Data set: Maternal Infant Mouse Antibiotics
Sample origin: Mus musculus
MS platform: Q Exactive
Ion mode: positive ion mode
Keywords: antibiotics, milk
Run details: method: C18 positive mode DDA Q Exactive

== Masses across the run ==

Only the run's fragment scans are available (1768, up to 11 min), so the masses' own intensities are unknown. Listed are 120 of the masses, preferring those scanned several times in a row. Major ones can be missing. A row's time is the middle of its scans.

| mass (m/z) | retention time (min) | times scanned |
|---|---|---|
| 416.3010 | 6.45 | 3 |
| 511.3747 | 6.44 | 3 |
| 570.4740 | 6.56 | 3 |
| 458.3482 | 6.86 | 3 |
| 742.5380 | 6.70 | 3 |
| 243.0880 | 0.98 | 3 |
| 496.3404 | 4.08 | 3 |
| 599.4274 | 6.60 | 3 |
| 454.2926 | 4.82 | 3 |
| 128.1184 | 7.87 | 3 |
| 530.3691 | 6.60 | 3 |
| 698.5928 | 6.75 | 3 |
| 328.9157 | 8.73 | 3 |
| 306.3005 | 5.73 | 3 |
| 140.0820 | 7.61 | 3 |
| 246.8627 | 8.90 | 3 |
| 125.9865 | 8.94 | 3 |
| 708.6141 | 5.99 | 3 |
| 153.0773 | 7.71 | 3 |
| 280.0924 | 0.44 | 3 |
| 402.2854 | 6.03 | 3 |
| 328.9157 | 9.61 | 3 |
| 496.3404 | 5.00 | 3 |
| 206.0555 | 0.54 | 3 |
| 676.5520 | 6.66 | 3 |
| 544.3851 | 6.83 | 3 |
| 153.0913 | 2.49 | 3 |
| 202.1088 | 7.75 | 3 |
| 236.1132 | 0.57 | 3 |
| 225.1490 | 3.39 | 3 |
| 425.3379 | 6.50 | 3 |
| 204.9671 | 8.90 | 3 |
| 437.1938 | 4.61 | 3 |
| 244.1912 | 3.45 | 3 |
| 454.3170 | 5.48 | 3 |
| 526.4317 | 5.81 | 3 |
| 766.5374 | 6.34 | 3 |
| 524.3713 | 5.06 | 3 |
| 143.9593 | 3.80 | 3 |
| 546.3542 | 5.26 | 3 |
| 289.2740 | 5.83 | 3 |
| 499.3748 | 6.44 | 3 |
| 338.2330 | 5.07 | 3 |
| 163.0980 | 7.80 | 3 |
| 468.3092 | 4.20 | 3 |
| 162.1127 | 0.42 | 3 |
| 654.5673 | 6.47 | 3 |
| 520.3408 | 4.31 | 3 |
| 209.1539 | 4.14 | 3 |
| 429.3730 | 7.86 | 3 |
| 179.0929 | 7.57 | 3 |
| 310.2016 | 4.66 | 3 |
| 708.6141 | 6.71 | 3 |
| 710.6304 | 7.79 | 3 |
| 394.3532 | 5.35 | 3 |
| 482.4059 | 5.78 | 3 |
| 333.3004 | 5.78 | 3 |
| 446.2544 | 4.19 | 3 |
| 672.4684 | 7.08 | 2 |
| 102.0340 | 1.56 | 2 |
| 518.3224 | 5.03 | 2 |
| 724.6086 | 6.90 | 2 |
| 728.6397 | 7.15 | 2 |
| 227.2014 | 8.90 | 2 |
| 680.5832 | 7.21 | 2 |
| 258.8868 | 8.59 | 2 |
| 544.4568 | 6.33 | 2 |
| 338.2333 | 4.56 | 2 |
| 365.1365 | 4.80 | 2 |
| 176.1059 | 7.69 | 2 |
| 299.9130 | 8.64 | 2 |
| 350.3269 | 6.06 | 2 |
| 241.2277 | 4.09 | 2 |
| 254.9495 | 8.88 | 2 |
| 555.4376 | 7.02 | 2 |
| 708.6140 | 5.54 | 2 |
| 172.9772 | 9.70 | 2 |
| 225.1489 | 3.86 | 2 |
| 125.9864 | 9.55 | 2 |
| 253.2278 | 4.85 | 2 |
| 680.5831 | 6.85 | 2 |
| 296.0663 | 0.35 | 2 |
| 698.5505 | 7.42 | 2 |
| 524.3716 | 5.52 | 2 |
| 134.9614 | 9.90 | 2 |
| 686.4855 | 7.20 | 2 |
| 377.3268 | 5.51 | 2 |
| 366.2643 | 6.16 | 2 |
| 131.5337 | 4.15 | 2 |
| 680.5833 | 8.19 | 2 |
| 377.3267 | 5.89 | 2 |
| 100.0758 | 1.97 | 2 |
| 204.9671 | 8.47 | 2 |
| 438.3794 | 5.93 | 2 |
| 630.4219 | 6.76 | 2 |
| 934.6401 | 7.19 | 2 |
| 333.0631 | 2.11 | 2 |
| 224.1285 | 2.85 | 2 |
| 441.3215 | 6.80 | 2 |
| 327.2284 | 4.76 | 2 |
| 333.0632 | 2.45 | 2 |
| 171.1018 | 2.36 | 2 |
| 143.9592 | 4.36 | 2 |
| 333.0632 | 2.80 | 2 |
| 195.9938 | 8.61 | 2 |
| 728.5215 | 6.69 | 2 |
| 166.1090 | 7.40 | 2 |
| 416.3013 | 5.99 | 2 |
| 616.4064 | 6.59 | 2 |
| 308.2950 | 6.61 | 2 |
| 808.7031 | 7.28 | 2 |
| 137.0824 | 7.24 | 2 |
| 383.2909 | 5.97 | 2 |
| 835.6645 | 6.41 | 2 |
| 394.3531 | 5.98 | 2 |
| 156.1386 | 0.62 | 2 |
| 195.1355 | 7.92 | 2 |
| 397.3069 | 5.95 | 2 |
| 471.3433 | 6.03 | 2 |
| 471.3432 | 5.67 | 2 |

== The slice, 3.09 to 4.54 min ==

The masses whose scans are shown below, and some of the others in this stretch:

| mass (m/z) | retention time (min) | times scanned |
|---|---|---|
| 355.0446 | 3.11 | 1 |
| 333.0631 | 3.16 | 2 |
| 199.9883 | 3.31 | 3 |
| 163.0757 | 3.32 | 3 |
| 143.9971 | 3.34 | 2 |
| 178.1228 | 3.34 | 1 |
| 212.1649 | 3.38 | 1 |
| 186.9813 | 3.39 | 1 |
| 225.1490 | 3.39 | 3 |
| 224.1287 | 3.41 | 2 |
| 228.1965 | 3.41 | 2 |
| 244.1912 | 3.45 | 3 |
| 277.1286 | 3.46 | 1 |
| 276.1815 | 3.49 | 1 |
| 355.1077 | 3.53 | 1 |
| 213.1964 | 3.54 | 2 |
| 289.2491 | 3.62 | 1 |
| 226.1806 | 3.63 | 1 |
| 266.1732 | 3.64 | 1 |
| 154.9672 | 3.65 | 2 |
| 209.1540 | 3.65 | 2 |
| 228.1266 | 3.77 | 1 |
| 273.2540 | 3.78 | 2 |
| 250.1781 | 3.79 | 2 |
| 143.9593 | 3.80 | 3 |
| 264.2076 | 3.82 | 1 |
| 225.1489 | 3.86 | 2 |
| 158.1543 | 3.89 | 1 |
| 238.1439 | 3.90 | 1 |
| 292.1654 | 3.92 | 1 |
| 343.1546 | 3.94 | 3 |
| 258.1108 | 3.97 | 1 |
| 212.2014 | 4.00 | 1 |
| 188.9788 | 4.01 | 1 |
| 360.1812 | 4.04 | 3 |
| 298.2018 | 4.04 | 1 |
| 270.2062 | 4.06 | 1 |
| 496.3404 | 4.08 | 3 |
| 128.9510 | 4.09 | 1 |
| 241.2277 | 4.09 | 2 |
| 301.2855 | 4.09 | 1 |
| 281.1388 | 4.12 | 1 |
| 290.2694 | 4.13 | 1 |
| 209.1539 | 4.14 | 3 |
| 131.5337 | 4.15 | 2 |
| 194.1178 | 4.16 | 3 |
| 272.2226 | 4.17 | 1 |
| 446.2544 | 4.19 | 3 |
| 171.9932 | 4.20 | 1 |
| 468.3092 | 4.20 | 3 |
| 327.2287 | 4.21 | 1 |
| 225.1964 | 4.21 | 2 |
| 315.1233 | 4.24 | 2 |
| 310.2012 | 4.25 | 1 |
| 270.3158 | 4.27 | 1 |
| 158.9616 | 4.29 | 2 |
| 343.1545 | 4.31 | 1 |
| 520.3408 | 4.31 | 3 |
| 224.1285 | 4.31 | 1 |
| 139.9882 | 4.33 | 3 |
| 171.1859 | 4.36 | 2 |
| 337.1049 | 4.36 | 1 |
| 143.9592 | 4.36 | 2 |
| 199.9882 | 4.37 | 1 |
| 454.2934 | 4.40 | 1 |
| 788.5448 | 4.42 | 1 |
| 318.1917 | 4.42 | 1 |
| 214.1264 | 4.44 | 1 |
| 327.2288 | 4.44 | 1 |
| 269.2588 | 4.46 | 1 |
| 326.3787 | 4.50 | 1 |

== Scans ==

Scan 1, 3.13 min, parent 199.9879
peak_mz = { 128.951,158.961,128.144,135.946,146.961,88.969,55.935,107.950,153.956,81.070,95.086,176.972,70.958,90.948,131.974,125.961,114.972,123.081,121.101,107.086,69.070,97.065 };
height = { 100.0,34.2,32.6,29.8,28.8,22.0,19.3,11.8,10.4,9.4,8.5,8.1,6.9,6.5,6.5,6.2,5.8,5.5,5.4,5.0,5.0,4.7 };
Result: Likely inorganic or metal-containing ion. (p = 0.80)

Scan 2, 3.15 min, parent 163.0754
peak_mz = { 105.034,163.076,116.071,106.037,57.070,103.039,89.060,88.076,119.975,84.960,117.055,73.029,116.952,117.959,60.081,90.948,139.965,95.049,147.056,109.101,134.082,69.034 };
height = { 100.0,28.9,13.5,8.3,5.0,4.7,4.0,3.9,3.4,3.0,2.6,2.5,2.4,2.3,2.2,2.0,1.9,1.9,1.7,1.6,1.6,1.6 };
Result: Ion formula C10H11O2+; adduct and structure open. A better scan would help confirm this. (p = 0.95).
Assigned peaks:
- 105.034 C7H5O+ (loss of C3H6O)
- 163.076 C10H11O2+ precursor
Possible structures for C10H10O2 [M+H]+ (probability):
- Benzoylacetone, CC(=O)CC(=O)c1ccccc1 (0.35)
- Allyl benzoate, C=CCOC(=O)c1ccccc1 (0.16)
- other (0.49)

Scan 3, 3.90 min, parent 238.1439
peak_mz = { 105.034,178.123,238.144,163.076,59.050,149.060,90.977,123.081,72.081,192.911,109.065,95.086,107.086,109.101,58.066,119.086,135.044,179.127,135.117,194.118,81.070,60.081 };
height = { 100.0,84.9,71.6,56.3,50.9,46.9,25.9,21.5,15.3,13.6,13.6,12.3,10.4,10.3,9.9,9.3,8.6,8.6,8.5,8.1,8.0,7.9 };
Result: Ion formula C13H20NO3+; adduct and structure open. (p = 0.92).
Assigned peaks:
- 58.066 C3H8N+
- 59.050 C3H7O+
- 60.081 C3H10N+
- 72.081 C4H10N+
- 81.070 C6H9+
- 95.086 C7H11+
- 105.034 C7H5O+
- 107.086 C8H11+
- 109.065 C7H9O+
- 109.101 C8H13+
- 119.086 C9H11+
- 123.081 C8H11O+
- 135.044 C8H7O2+
- 135.117 C10H15+
- 149.060 C9H9O2+ (loss of C4H11NO)
- 163.076 C10H11O2+ (loss of C3H9NO)
- 178.123 C11H16NO+ (loss of C2H4O2)
- 194.118 C11H16NO2+ (loss of C2H4O)
- 238.144 C13H20NO3+ precursor

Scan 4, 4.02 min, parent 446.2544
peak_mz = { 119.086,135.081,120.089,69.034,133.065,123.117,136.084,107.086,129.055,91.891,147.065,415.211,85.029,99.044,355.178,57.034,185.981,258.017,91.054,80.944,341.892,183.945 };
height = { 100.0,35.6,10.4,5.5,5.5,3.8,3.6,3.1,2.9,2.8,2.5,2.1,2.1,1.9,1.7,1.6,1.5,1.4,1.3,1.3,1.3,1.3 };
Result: Ion C25H36NO6+, likely [M+NH4]+ of C25H32O6; structure open. (p = 0.88).
Assigned peaks:
- 69.034 C4H5O+
- 119.086 C9H11+
- 133.065 C9H9O+
- 135.081 C9H11O+
Possible structures for C25H32O6 [M+NH4]+ (probability):
- Cc1ccc(C2OC(C(O)CO)C3OC(c4ccc(C)c(C)c4)OC(C)C3O2)cc1C (0.13)
- Cc1ccc(C2OC3COC(c4ccc(C(C)C)cc4)OC3C(C(O)CO)O2)cc1C (0.09)
- Cc1ccc(C2OCC3OC(c4ccc(C(C)C)cc4)OC(C(O)CO)C3O2)cc1C (0.05)
- other (0.73)

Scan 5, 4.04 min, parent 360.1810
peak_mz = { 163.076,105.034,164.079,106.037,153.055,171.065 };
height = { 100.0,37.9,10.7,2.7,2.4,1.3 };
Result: Tentatively Di(propylene glycol) dibenzoate, CC(COCC(C)OC(=O)c1ccccc1)OC(=O)c1ccccc1 (C20H22O5, [M+NH4]+). (p = 0.63). Class: Benzene and substituted derivatives.
Assigned peaks:
- 105.034 C7H5O+
- 163.076 C10H11O2+
Possible structures for C20H22O5 [M+NH4]+ (probability):
- Di(propylene glycol) dibenzoate, CC(COCC(C)OC(=O)c1ccccc1)OC(=O)c1ccccc1 (0.63)
- 2-(2-benzoyloxypropoxy)propyl benzoate, CC(COC(=O)c1ccccc1)OCC(C)OC(=O)c1ccccc1 (0.14)
- 2-(1-benzoyloxypropan-2-yloxy)propyl benzoate, CC(COC(=O)c1ccccc1)OC(C)COC(=O)c1ccccc1 (0.06)
- 3-(3-benzoyloxypropoxy)propyl benzoate, O=C(OCCCOCCCOC(=O)c1ccccc1)c1ccccc1 (0.04)
- other (0.13)

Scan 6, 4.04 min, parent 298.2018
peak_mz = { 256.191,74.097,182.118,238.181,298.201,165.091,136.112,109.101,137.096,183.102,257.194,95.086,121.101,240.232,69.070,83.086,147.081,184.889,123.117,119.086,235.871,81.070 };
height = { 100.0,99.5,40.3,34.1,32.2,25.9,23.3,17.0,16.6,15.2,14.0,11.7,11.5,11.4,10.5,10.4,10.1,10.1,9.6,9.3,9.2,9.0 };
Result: Ion formula C16H28NO4+; adduct and structure open. (p = 0.99).
Assigned peaks:
- 69.070 C5H9+
- 74.097 C4H12N+
- 81.070 C6H9+
- 83.086 C6H11+
- 95.086 C7H11+
- 109.101 C8H13+
- 119.086 C9H11+
- 121.101 C9H13+
- 123.117 C9H15+
- 136.112 C9H14N+
- 137.096 C9H13O+
- 147.081 C10H11O+
- 165.091 C10H13O2+
- 182.118 C10H16NO2+
- 183.102 C10H15O3+
- 238.181 C14H24NO2+ (loss of C2H4O2)
- 256.191 C14H26NO3+ (loss of C2H2O)
- 298.201 C16H28NO4+ precursor

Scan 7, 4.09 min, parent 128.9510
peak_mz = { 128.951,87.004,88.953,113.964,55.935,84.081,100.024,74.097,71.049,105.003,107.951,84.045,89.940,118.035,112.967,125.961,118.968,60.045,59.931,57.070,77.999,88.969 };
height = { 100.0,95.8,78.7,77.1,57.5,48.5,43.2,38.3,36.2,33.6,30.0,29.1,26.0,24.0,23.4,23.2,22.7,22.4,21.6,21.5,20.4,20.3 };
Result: Not annotated.

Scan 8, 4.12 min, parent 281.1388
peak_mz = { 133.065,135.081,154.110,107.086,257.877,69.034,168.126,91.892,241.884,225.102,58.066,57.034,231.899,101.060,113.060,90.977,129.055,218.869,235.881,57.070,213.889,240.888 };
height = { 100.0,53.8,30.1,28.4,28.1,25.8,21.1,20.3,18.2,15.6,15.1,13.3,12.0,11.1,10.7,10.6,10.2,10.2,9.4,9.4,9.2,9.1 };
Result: Best ion formula, uncertain: C15H21O5+. (p = 0.70).
Assigned peaks:
- 57.034 C3H5O+
- 57.070 C4H9+
- 69.034 C4H5O+
- 101.060 C5H9O2+
- 107.086 C8H11+
- 113.060 C6H9O2+
- 129.055 C6H9O3+
- 133.065 C9H9O+
- 135.081 C9H11O+

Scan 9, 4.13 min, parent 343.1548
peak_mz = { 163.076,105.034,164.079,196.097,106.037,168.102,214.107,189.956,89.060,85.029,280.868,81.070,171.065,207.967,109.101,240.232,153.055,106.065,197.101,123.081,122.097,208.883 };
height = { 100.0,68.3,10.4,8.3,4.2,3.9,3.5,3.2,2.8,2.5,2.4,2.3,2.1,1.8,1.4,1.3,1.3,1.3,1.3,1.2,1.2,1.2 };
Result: [M+H]+ of C20H22O5; probably Di(propylene glycol) dibenzoate, CC(COCC(C)OC(=O)c1ccccc1)OC(=O)c1ccccc1 or a near isomer. (p = 0.89). Class: Benzene and substituted derivatives.
Assigned peaks:
- 105.034 C7H5O+
- 163.076 C10H11O2+
Possible structures for C20H22O5 [M+H]+ (probability):
- Di(propylene glycol) dibenzoate, CC(COCC(C)OC(=O)c1ccccc1)OC(=O)c1ccccc1 (0.47)
- 2-(2-benzoyloxypropoxy)propyl benzoate, CC(COC(=O)c1ccccc1)OCC(C)OC(=O)c1ccccc1 (0.16)
- 3-(3-benzoyloxypropoxy)propyl benzoate, O=C(OCCCOCCCOC(=O)c1ccccc1)c1ccccc1 (0.05)
- 2-(1-benzoyloxypropan-2-yloxy)propyl benzoate, CC(COC(=O)c1ccccc1)OC(C)COC(=O)c1ccccc1 (0.05)
- other (0.27)

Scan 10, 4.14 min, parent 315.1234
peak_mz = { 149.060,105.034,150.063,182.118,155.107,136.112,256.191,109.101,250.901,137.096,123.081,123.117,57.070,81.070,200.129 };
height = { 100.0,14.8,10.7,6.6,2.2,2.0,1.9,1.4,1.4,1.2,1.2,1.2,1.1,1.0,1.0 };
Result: [M+H]+ of C18H18O5, probably Diethylene glycol dibenzoate, O=C(OCCOCCOC(=O)c1ccccc1)c1ccccc1. (p = 0.84).
Assigned peaks:
- 105.034 C7H5O+ benzoyl
- 149.060 C9H9O2+
Possible structures for C18H18O5 [M+H]+ (probability):
- Diethylene glycol dibenzoate, O=C(OCCOCCOC(=O)c1ccccc1)c1ccccc1 (0.84)
- other (0.16)

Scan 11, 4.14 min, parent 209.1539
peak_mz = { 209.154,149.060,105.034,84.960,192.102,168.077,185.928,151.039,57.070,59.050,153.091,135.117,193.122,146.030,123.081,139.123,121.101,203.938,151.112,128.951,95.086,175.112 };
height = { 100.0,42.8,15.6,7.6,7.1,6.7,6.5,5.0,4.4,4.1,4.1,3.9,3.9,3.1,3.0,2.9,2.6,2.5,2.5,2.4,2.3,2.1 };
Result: Best ion formula, uncertain: C13H21O2+. A better scan would help confirm this.

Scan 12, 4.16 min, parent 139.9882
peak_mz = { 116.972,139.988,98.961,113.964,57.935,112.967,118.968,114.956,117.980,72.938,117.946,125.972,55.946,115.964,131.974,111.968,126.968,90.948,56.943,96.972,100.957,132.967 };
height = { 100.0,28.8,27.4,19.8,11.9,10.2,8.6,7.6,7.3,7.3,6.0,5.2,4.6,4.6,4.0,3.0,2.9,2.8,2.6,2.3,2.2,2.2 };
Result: Likely inorganic or metal-containing ion. (p = 0.80)

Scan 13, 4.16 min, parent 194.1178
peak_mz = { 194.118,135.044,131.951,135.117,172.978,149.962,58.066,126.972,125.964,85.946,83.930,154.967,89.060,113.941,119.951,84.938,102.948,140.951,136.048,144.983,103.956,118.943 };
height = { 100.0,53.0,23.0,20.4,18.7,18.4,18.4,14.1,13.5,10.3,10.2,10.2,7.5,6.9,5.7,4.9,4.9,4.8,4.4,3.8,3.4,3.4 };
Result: Best ion formula, uncertain: C11H16NO2+.

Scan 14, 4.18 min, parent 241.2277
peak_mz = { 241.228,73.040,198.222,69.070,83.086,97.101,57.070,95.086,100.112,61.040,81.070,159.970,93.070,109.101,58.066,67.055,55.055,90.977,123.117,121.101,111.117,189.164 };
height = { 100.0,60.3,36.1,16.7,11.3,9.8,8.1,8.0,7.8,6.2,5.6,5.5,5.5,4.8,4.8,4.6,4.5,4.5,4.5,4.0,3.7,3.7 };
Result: Ion C14H29N2O+, likely [M+H]+ of C14H28N2O; structure open. (p = 0.86).
Assigned peaks:
- 55.055 C4H7+
- 57.070 C4H9+
- 58.066 C3H8N+
- 67.055 C5H7+
- 69.070 C5H9+
- 73.040 C2H5N2O+
- 81.070 C6H9+
- 83.086 C6H11+
- 93.070 C7H9+
- 95.086 C7H11+
- 97.101 C7H13+
- 100.112 C6H14N+
- 109.101 C8H13+
- 111.117 C8H15+
- 121.101 C9H13+
- 123.117 C9H15+
- 198.222 C13H28N+ (loss of HNCO)
- 241.228 C14H29N2O+ precursor
Possible structures for C14H28N2O [M+H]+ (probability):
- 5,5-dipentyl-1,3-diazinan-2-one, CCCCCC1(CCCCC)CNC(=O)NC1 (0.08)
- 4-undecylimidazolidin-2-one, CCCCCCCCCCCC1CNC(=O)N1 (0.08)
- other (0.84)

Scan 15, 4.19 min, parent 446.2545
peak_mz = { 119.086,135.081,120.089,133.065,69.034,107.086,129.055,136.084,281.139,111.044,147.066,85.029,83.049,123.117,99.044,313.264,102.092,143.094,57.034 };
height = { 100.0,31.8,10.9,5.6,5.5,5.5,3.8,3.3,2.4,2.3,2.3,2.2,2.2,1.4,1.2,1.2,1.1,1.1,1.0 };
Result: Ion C25H36NO6+, likely [M+NH4]+ of C25H32O6; structure open. (p = 0.89).
Assigned peaks:
- 69.034 C4H5O+
- 107.086 C8H11+
- 119.086 C9H11+
- 133.065 C9H9O+
- 135.081 C9H11O+
Possible structures for C25H32O6 [M+NH4]+ (probability):
- Cc1ccc(C2OC(C(O)CO)C3OC(c4ccc(C)c(C)c4)OC(C)C3O2)cc1C (0.13)
- Cc1ccc(C2OC3COC(c4ccc(C(C)C)cc4)OC3C(C(O)CO)O2)cc1C (0.09)
- Cc1ccc(C2OCC3OC(c4ccc(C(C)C)cc4)OC(C(O)CO)C3O2)cc1C (0.05)
- other (0.73)

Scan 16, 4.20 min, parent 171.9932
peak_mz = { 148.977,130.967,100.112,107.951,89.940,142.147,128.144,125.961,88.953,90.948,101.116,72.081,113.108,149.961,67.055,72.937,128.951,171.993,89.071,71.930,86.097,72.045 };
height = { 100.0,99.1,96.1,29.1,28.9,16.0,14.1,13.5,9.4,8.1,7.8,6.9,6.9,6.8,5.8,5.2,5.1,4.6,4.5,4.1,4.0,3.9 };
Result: Likely inorganic or metal-containing ion. (p = 0.80)

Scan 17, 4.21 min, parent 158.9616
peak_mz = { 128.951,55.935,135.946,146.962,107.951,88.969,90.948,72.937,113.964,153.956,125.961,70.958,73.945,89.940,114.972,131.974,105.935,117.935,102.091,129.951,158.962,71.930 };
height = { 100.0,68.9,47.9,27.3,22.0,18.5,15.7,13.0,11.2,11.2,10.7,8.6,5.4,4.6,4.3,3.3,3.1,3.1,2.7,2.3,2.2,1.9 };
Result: Likely salt cluster ion. (p = 0.80)

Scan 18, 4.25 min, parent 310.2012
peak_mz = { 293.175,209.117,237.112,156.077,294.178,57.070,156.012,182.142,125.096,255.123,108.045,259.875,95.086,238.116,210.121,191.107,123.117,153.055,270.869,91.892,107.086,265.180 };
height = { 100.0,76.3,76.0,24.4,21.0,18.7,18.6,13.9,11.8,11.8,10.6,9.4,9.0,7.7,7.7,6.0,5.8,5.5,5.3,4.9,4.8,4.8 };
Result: Ion C17H28NO4+, likely [M+NH4]+ of C17H24O4; structure open. (p = 0.89).
Assigned peaks:
- 57.070 C4H9+
- 95.086 C7H11+
- 107.086 C8H11+
- 123.117 C9H15+
- 125.096 C8H13O+
- 153.055 C8H9O3+
- 191.107 C12H15O2+
- 209.117 C12H17O3+
- 237.112 C13H17O4+ (loss of C4H11N)
- 265.180 C16H25O3+ (loss of CH3NO)
- 293.175 C17H25O4+ (loss of NH3)

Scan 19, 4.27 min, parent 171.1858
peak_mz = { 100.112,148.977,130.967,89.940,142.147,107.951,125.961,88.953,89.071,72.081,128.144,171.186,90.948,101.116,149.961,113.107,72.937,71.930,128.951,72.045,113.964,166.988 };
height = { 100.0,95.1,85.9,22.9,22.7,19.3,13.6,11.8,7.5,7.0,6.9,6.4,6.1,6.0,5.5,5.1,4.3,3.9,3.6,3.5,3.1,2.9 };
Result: Ion formula C10H23N2+; adduct and structure open. A better scan would help confirm this. Much of the strong signal is not assigned to this ion.

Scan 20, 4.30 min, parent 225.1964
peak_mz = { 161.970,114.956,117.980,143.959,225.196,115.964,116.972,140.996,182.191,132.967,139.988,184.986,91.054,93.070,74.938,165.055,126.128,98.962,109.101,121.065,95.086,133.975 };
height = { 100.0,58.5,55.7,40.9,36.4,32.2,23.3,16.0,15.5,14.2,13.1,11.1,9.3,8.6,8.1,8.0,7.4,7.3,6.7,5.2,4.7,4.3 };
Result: Ion formula C13H25N2O+; adduct and structure open. A better scan would help confirm this. Much of the strong signal is not assigned to this ion.

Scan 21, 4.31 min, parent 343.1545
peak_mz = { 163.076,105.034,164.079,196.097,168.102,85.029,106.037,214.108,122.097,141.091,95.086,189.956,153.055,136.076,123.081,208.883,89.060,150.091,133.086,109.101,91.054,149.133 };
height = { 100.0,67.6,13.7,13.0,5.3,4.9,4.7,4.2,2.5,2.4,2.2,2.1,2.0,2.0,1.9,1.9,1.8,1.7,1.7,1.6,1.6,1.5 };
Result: [M+H]+ of C20H22O5; probably Di(propylene glycol) dibenzoate, CC(COCC(C)OC(=O)c1ccccc1)OC(=O)c1ccccc1 or a near isomer. (p = 0.89). Class: Benzene and substituted derivatives.
Assigned peaks:
- 85.029 C4H5O2+
- 105.034 C7H5O+
- 163.076 C10H11O2+
Possible structures for C20H22O5 [M+H]+ (probability):
- Di(propylene glycol) dibenzoate, CC(COCC(C)OC(=O)c1ccccc1)OC(=O)c1ccccc1 (0.48)
- 2-(2-benzoyloxypropoxy)propyl benzoate, CC(COC(=O)c1ccccc1)OCC(C)OC(=O)c1ccccc1 (0.16)
- 3-(3-benzoyloxypropoxy)propyl benzoate, O=C(OCCCOCCCOC(=O)c1ccccc1)c1ccccc1 (0.05)
- 2-(1-benzoyloxypropan-2-yloxy)propyl benzoate, CC(COC(=O)c1ccccc1)OC(C)COC(=O)c1ccccc1 (0.05)
- other (0.26)

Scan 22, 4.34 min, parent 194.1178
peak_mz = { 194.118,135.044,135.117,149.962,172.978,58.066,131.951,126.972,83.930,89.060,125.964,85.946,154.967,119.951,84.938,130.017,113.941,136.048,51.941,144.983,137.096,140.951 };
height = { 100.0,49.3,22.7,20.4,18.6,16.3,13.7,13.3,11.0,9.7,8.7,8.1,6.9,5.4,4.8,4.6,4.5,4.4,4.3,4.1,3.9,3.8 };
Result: Ion formula C11H16NO2+; adduct and structure open. A better scan would help confirm this.

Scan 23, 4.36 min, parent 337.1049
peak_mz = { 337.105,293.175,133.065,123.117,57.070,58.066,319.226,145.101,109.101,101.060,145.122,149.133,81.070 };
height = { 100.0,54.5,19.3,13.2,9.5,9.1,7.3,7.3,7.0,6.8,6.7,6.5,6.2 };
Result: Best ion formula, uncertain: C18H18NaO5+. A better scan would help confirm this.

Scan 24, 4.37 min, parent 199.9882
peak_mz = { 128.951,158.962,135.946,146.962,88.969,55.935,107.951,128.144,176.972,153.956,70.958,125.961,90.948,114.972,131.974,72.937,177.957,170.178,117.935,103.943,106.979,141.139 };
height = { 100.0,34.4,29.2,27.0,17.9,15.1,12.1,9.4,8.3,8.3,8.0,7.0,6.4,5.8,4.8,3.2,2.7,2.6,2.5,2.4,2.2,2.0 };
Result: Likely inorganic or metal-containing ion. (p = 0.80)

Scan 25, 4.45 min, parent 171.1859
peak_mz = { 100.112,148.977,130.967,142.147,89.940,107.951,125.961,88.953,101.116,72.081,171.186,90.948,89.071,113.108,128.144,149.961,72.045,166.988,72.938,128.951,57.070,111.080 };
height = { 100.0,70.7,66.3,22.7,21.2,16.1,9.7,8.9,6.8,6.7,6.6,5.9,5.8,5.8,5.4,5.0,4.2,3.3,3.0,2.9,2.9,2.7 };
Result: Ion formula C10H23N2+; adduct and structure open. A better scan would help confirm this. Much of the strong signal is not assigned to this ion.

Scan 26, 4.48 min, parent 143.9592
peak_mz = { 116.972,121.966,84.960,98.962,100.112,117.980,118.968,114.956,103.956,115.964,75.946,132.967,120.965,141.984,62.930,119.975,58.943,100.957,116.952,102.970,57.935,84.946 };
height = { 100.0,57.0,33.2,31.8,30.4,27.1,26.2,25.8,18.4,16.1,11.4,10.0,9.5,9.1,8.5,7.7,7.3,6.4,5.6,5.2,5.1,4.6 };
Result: Likely inorganic or metal-containing ion. (p = 0.80)

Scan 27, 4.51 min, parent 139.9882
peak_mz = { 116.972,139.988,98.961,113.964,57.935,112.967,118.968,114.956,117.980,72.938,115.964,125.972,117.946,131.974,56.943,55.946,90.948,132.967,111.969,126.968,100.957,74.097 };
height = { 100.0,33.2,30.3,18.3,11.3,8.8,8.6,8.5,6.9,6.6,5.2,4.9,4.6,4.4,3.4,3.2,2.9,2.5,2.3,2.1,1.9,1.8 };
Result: Likely inorganic or metal-containing ion. (p = 0.80)

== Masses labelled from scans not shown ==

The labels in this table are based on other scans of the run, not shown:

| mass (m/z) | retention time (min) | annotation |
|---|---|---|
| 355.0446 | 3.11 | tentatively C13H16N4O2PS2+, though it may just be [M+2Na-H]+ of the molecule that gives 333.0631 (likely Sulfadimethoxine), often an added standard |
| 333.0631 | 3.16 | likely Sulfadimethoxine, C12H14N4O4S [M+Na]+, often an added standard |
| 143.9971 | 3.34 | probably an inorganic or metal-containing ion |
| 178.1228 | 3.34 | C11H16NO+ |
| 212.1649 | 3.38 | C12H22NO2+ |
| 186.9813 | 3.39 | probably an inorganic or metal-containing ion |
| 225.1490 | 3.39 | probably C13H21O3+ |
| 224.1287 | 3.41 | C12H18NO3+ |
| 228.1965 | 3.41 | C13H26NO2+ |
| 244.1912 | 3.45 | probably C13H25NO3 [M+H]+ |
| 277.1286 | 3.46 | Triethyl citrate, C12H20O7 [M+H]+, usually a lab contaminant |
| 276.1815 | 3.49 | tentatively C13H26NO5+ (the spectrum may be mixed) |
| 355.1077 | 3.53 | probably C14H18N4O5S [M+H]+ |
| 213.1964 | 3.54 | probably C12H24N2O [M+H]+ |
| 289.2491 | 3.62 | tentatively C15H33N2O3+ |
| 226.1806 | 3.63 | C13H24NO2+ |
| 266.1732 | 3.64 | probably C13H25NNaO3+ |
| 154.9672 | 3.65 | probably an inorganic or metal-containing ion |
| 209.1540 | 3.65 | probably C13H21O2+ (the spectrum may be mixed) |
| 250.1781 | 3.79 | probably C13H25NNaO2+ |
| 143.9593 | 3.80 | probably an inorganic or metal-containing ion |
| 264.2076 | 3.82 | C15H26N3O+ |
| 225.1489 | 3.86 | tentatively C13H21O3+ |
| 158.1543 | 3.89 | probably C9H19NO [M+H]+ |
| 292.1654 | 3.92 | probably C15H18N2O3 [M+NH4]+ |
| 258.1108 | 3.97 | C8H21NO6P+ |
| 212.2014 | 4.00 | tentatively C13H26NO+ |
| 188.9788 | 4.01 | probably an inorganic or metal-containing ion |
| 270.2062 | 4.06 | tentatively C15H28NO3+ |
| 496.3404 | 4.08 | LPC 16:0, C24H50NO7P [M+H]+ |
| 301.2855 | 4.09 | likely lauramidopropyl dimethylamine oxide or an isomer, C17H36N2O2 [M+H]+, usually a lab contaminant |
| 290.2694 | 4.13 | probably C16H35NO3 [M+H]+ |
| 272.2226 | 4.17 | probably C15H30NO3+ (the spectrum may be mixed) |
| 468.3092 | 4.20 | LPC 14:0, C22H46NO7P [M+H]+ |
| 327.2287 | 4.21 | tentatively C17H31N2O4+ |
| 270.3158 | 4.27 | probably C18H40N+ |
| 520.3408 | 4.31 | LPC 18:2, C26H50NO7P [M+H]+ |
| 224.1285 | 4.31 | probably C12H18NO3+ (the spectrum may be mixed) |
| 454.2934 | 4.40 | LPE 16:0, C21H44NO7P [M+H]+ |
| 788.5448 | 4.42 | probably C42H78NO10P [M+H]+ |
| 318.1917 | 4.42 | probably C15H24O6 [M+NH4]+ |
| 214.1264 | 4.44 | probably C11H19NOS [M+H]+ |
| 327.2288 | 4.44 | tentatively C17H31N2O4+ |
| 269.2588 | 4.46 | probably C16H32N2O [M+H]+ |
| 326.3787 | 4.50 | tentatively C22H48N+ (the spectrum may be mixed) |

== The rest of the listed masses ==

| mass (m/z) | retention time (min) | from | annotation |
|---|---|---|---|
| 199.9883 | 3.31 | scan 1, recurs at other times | probably an inorganic or metal-containing ion (perhaps background, or a peak's tail) |
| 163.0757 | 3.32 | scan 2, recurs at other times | probably C10H11O2+ (perhaps background, or a peak's tail) |
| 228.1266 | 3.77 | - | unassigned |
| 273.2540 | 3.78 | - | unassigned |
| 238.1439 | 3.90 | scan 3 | C13H20NO3+ |
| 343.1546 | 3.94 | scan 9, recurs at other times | likely Di(propylene glycol) dibenzoate or an isomer, C20H22O5 [M+H]+, usually a lab contaminant (perhaps background, or a peak's tail) |
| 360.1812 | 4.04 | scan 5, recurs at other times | tentatively Di(propylene glycol) dibenzoate, C20H22O5 [M+NH4]+, usually a lab contaminant (perhaps background, or a peak's tail) |
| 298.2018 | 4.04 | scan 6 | C16H28NO4+ |
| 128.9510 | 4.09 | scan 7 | unassigned |
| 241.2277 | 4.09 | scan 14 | probably C14H28N2O [M+H]+ |
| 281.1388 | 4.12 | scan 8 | tentatively C15H21O5+ |
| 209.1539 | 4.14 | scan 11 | tentatively C13H21O2+ |
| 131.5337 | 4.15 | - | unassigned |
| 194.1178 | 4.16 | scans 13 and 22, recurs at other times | tentatively C11H16NO2+ (perhaps background, or a peak's tail) |
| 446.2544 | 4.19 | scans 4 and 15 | probably C25H32O6 [M+NH4]+ |
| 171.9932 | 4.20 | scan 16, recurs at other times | probably an inorganic or metal-containing ion (perhaps background, or a peak's tail) |
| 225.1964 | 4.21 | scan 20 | probably C13H25N2O+ (the spectrum may be mixed) |
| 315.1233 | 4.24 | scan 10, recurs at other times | likely Diethylene glycol dibenzoate, C18H18O5 [M+H]+, usually a lab contaminant (perhaps background, or a peak's tail) |
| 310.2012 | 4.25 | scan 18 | probably C17H24O4 [M+NH4]+ |
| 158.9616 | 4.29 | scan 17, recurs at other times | probably a salt cluster ion (perhaps background, or a peak's tail) |
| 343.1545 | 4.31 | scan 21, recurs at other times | likely Di(propylene glycol) dibenzoate or an isomer, C20H22O5 [M+H]+, usually a lab contaminant (perhaps background, or a peak's tail) |
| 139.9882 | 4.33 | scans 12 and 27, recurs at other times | probably an inorganic or metal-containing ion (perhaps background, or a peak's tail) |
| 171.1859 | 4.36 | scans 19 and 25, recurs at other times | probably C10H23N2+ (the spectrum may be mixed) (perhaps background, or a peak's tail) |
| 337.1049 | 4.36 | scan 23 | tentatively C18H18NaO5+ |
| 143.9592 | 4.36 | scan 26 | probably an inorganic or metal-containing ion |
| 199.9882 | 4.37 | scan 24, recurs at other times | probably an inorganic or metal-containing ion (perhaps background, or a peak's tail) |